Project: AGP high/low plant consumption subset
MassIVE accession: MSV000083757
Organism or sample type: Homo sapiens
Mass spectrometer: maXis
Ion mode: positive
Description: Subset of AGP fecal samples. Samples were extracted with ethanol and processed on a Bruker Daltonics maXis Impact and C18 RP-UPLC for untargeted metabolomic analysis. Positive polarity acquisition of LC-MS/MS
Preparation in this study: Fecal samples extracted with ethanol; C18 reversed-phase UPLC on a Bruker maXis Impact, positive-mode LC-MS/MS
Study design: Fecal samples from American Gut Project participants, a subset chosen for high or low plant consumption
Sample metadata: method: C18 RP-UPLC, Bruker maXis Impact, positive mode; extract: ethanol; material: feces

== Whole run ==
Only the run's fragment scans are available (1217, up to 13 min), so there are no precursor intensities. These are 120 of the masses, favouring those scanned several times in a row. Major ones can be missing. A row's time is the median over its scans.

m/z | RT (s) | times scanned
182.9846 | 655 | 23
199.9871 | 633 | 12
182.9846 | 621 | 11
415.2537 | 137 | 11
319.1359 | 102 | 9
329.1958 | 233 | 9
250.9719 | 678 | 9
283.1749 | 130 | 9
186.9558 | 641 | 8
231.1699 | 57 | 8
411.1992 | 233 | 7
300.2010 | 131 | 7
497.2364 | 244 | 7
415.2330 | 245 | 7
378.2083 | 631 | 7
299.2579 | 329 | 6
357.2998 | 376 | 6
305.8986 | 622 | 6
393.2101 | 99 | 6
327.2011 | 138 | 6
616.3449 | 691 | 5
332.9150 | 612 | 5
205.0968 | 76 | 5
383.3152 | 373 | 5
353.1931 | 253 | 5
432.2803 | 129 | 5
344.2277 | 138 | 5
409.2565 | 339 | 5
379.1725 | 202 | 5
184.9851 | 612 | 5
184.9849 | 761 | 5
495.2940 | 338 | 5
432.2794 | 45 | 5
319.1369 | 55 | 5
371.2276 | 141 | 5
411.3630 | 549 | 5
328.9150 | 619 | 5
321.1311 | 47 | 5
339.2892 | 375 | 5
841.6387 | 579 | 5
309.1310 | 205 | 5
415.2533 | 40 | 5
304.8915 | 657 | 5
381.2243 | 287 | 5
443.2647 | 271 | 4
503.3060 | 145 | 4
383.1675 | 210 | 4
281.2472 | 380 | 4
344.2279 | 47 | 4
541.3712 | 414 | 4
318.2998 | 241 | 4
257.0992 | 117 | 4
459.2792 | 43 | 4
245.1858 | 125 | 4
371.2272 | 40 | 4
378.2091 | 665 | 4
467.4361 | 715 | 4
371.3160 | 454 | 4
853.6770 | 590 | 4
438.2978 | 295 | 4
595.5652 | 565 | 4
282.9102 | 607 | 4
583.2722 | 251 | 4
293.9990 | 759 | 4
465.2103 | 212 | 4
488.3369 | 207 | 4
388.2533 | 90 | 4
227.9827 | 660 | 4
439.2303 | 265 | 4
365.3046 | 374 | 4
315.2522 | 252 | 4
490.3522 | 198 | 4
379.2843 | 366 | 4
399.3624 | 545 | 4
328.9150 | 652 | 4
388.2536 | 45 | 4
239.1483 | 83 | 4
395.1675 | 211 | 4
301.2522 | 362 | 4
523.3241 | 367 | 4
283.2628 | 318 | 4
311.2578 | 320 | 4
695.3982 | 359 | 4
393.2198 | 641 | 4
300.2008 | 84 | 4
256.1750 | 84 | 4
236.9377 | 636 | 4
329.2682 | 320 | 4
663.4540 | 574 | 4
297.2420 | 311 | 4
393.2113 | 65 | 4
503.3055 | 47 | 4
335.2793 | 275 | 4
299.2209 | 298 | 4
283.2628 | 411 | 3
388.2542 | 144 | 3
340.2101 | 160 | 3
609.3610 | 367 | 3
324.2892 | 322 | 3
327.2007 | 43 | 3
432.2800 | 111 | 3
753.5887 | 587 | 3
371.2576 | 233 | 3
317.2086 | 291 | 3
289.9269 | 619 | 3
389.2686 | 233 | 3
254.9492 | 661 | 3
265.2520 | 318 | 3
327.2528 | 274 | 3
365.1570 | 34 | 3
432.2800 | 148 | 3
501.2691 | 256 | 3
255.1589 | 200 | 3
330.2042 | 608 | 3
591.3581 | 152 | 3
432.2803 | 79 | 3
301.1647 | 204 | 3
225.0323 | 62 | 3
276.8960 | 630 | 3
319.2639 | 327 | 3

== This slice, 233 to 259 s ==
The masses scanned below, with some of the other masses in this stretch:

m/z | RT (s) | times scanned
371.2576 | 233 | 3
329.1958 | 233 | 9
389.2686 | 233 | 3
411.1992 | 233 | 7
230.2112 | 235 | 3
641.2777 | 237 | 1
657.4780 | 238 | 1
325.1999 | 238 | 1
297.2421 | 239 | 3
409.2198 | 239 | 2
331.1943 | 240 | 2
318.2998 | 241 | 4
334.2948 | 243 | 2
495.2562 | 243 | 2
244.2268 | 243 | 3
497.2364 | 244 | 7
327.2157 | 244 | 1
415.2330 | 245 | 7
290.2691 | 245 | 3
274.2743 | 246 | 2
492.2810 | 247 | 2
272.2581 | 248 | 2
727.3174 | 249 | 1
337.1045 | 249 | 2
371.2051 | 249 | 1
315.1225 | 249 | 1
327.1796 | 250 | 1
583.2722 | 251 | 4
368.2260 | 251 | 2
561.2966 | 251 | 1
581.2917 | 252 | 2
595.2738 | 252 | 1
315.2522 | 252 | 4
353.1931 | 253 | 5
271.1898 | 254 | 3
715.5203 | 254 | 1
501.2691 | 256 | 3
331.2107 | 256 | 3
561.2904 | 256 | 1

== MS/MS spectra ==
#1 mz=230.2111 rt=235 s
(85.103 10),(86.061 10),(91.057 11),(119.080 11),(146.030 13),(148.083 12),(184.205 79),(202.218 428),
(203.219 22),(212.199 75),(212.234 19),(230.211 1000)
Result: Tentative composition C13H28NO2+. This spectrum alone may not be enough to confirm it.

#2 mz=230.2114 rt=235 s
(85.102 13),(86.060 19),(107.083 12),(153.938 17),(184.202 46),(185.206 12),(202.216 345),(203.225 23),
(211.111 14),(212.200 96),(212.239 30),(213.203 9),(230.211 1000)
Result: Tentative composition C13H28NO2+. This spectrum alone may not be enough to confirm it.

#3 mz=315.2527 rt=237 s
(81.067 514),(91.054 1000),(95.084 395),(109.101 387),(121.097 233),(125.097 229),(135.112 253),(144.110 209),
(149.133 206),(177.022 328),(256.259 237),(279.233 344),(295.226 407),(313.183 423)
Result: Assigned product ions: 109.101 C8H13+, 95.084 C7H11+, 91.054 C7H7+. Ion C18H35O4+, likely [M+H]+ of C18H34O4; structure open. Much of the strong signal is not assigned to this ion.

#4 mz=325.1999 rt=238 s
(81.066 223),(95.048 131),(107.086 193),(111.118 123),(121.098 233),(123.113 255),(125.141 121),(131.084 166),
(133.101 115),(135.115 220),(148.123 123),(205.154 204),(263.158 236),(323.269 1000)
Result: Tentative composition C18H29O5+. This spectrum alone may not be enough to confirm it. Much of the strong signal is not assigned to this ion.

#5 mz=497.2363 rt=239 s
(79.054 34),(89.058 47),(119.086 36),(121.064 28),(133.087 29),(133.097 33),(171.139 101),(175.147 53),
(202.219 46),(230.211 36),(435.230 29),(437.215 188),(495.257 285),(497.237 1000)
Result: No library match. Formula: undetermined. Mass differences fit C2H4O2 to 437.215. Small ions: 79.054 C6H7+.

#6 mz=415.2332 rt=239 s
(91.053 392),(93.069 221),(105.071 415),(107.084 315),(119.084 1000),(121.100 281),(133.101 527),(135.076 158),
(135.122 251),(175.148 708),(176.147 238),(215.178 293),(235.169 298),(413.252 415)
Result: Fragments: 235.169 C15H23O2+, 215.178 C16H23+, 121.100 C9H13+, 119.084 C9H11+, 107.084 C8H11+, 91.053 C7H7+. Ion C21H35O8+, likely [M+H]+ of C21H34O8; structure open.

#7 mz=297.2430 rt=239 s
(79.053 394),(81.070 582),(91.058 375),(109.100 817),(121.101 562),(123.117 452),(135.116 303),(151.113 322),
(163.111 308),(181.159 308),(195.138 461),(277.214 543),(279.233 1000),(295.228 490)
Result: Tentative composition C18H33O3+.

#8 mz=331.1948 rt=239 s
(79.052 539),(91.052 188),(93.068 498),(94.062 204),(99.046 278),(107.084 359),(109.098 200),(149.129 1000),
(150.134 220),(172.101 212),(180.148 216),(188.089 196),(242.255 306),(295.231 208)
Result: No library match. Formula: undetermined. Small ions: 107.084 C8H11+, 93.068 C7H9+.

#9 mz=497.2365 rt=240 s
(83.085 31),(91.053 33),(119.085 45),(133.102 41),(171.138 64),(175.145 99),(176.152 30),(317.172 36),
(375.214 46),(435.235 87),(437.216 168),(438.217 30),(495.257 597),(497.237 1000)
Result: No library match. Formula: undetermined. Small ions: 171.138 C10H19O2+, 119.085 C9H11+, 91.053 C7H7+, 83.085 C6H11+.

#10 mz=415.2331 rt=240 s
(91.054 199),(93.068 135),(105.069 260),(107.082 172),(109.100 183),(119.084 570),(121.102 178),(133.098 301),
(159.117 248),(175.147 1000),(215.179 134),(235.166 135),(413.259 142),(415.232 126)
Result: Ion C21H35O8+, likely [M+H]+ of C21H34O8; structure open.

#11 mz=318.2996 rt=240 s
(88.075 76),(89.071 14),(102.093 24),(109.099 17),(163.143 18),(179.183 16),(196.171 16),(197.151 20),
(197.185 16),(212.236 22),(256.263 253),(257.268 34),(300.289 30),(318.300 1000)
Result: The ion is C18H40NO3+.

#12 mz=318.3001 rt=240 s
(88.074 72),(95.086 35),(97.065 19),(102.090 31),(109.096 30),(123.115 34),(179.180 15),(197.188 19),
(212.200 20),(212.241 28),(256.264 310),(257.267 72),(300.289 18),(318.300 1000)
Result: Peaks explained: 300.289 C18H38NO2+, 97.065 C6H9O+. Tentative composition C18H40NO3+.

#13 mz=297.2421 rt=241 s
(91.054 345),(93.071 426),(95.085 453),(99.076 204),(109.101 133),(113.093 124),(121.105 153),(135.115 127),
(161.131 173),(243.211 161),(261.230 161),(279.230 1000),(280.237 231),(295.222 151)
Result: Fragment formulas: 279.230 C18H31O2+, 95.085 C7H11+, 91.054 C7H7+. The ion is C18H33O3+.

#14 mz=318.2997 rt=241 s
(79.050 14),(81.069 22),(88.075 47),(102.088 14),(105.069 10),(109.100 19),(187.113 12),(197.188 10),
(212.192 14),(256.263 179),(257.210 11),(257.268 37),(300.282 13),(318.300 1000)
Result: The ion is C18H40NO3+.

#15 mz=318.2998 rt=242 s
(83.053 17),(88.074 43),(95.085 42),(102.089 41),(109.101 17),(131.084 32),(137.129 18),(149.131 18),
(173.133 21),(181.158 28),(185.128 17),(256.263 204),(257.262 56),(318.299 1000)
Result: The ion is C18H40NO3+.

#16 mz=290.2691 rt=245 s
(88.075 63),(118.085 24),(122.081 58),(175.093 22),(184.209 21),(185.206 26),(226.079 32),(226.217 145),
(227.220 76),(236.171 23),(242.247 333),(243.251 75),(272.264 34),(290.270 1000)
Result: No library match. Formula: undetermined. Small ions: 118.085 C5H12NO2+, 88.075 C4H10NO+.

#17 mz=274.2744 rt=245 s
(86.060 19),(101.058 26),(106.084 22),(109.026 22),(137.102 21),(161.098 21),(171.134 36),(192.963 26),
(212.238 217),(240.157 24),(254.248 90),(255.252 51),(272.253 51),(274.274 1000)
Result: The ion is C16H36NO2+. This scan alone may not settle the call.

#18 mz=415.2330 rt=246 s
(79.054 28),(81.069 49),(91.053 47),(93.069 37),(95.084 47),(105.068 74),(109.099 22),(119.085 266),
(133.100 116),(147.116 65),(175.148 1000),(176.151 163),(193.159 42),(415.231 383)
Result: Ion C21H35O8+, likely [M+H]+ of C21H34O8; structure open.
Structure candidates for C21H34O8 [M+H]+, most likely first: CC(=O)OC(C)C=CC1=C(C)CC(OC2OC(CO)C(O)C(O)C2O)CC1(C)C (in silico) (11%); something else (89%)

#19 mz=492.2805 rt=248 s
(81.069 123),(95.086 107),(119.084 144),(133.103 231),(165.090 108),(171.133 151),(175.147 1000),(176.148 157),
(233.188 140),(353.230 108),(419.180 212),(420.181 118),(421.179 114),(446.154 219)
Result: Tentative composition C23H42NO10+.

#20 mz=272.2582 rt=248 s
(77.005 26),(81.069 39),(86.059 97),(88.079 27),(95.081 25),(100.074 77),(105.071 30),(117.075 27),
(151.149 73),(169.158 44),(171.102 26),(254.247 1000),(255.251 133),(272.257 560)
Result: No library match. Tentative formulas, best first: C16H34NO2+ 0.95. If right, neutral C16H33NO2, [M+H]+. Mass differences fit H2O to 254.247. Small ions: 86.059 C4H8NO+.

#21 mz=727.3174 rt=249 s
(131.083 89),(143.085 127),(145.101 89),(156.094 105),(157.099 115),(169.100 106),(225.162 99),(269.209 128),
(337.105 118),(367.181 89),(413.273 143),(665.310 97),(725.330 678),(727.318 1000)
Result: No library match. Formula: undetermined. Small ions: 169.100 C13H13+, 143.085 C11H11+.

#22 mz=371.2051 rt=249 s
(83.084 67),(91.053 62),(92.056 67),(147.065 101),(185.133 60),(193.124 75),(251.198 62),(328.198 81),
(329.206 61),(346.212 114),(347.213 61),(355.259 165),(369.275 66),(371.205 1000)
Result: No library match. Formula: undetermined. Mass differences fit HNCO to 328.198.

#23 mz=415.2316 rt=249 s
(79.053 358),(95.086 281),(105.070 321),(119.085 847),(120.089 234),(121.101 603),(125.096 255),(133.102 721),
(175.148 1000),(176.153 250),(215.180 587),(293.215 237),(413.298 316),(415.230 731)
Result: Tentative composition C21H35O8+.

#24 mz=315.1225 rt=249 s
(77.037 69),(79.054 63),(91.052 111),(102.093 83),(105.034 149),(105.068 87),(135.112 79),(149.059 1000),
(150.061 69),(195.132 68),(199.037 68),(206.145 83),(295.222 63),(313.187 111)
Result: Fragments: 149.059 C9H9O2+, 105.068 C8H9+, 105.034 C7H5O+. Ion C18H19O5+, likely [M+H]+ of C18H18O5; structure open.
Structure candidates for C18H18O5 [M+H]+, most likely first: Diethylene glycol dibenzoate, O=C(OCCOCCOC(=O)c1ccccc1)c1ccccc1 (23%); something else (77%)

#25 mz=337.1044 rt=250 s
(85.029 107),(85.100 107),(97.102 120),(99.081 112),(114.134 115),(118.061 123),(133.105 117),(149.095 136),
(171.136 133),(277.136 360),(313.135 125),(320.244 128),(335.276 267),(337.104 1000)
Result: Comes out with scan 24, and the two masses fit one molecule, C18H18O5, as [M+H]+ there and [M+Na]+ here. The ion is then C18H18NaO5+.

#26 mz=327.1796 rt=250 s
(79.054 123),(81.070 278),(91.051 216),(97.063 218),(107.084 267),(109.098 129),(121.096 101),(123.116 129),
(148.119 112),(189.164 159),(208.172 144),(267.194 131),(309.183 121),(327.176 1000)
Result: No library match. Formula: undetermined. Small ions: 123.116 C9H15+, 121.096 C4H13N2O2+, 81.070 C6H9+, 79.054 C6H7+.

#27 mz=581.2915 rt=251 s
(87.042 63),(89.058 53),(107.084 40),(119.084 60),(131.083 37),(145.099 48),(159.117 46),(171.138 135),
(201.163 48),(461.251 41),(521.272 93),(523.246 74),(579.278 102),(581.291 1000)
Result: Assigned ions: 523.246 C25H40NaO10+, 521.272 C28H41O9+, 201.163 C15H21+, 119.084 C9H11+. Tentative composition C28H46NaO11+.

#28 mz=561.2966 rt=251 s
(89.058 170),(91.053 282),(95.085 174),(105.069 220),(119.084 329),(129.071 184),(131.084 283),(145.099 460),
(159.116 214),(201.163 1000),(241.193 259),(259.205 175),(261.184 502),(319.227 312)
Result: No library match. Formula: undetermined. Small ions: 159.116 C12H15+, 145.099 C11H13+, 131.084 C10H11+, 105.069 C8H9+, 91.053 C7H7+.

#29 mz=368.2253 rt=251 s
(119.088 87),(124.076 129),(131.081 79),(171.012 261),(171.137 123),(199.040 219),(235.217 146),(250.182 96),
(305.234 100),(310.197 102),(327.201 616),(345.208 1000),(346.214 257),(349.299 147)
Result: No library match. Formula: undetermined.

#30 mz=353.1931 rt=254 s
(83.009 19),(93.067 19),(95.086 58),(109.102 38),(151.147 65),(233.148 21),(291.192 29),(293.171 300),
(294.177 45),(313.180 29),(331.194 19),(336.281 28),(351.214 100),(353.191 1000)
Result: Assigned ions: 293.171 C15H26NaO4+, 151.147 C11H19+, 95.086 C7H11+. Ion C17H30NaO6+, likely [M+Na]+ of C17H30O6; structure open.
Structure candidates for C17H30O6 [M+Na]+, most likely first: (3,7-diacetyloxy-2,8-dimethylnonan-5-yl) acetate, CC(=O)OC(CC(OC(C)=O)C(C)C)CC(OC(C)=O)C(C)C (11%); 2,2-bis(acetyloxymethyl)nonyl acetate, CCCCCCCC(COC(C)=O)(COC(C)=O)COC(C)=O (11%); something else (78%)

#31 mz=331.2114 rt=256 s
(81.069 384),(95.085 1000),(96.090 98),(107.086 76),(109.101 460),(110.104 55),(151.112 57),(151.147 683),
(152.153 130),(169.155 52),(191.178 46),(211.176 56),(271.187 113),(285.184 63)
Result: Appears at about the same time as scan 30, and together they fit one molecule, C17H30O6, as [M+Na]+ there and [M+H]+ here. So this ion is probably C17H31O6+.

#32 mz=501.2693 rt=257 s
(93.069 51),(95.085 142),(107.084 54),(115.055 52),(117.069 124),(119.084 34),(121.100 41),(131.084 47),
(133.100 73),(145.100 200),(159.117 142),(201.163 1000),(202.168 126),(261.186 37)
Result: Tentative composition C25H41O10+.

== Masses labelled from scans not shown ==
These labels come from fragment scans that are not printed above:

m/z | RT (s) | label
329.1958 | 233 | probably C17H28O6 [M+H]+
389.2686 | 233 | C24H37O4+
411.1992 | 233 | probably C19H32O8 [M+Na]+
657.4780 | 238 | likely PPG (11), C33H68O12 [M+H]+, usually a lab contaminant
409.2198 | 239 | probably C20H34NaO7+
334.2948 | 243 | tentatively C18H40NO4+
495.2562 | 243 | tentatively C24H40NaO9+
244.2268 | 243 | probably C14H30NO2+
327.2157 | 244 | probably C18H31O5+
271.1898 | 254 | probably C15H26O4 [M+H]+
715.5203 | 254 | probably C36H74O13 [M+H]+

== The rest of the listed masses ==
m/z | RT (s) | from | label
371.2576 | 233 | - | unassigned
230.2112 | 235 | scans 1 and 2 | tentatively C13H28NO2+
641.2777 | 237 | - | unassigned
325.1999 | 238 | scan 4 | tentatively C18H29O5+ (the spectrum may be mixed)
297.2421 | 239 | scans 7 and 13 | tentatively C18H33O3+
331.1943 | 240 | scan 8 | unassigned
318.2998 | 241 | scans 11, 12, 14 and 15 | C18H40NO3+
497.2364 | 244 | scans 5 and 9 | unassigned
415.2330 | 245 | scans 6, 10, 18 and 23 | probably C21H34O8 [M+H]+
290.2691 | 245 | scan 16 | unassigned
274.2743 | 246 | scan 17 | probably C16H36NO2+
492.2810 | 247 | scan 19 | tentatively C23H42NO10+
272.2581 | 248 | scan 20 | unassigned
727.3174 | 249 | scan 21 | unassigned
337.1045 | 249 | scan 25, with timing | probably [M+Na]+ of the molecule that gives 315.1225 (C18H18O5)
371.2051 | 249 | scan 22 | unassigned
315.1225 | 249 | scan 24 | probably C18H18O5 [M+H]+
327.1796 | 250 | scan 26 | unassigned
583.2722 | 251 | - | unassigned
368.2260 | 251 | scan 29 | unassigned
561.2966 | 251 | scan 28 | unassigned
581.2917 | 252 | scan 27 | tentatively C28H46NaO11+
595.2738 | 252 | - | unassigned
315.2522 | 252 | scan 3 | probably C18H34O4 [M+H]+ (the spectrum may be mixed)
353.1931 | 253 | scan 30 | probably C17H30O6 [M+Na]+
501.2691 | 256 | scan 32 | tentatively C25H41O10+
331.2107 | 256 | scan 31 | tentatively C17H31O6+
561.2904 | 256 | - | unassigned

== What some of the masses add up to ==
- At 249 s, 2 masses probably come from one molecule, C18H18O5: 315.1225 [M+H]+ and 337.1045 [M+Na]+.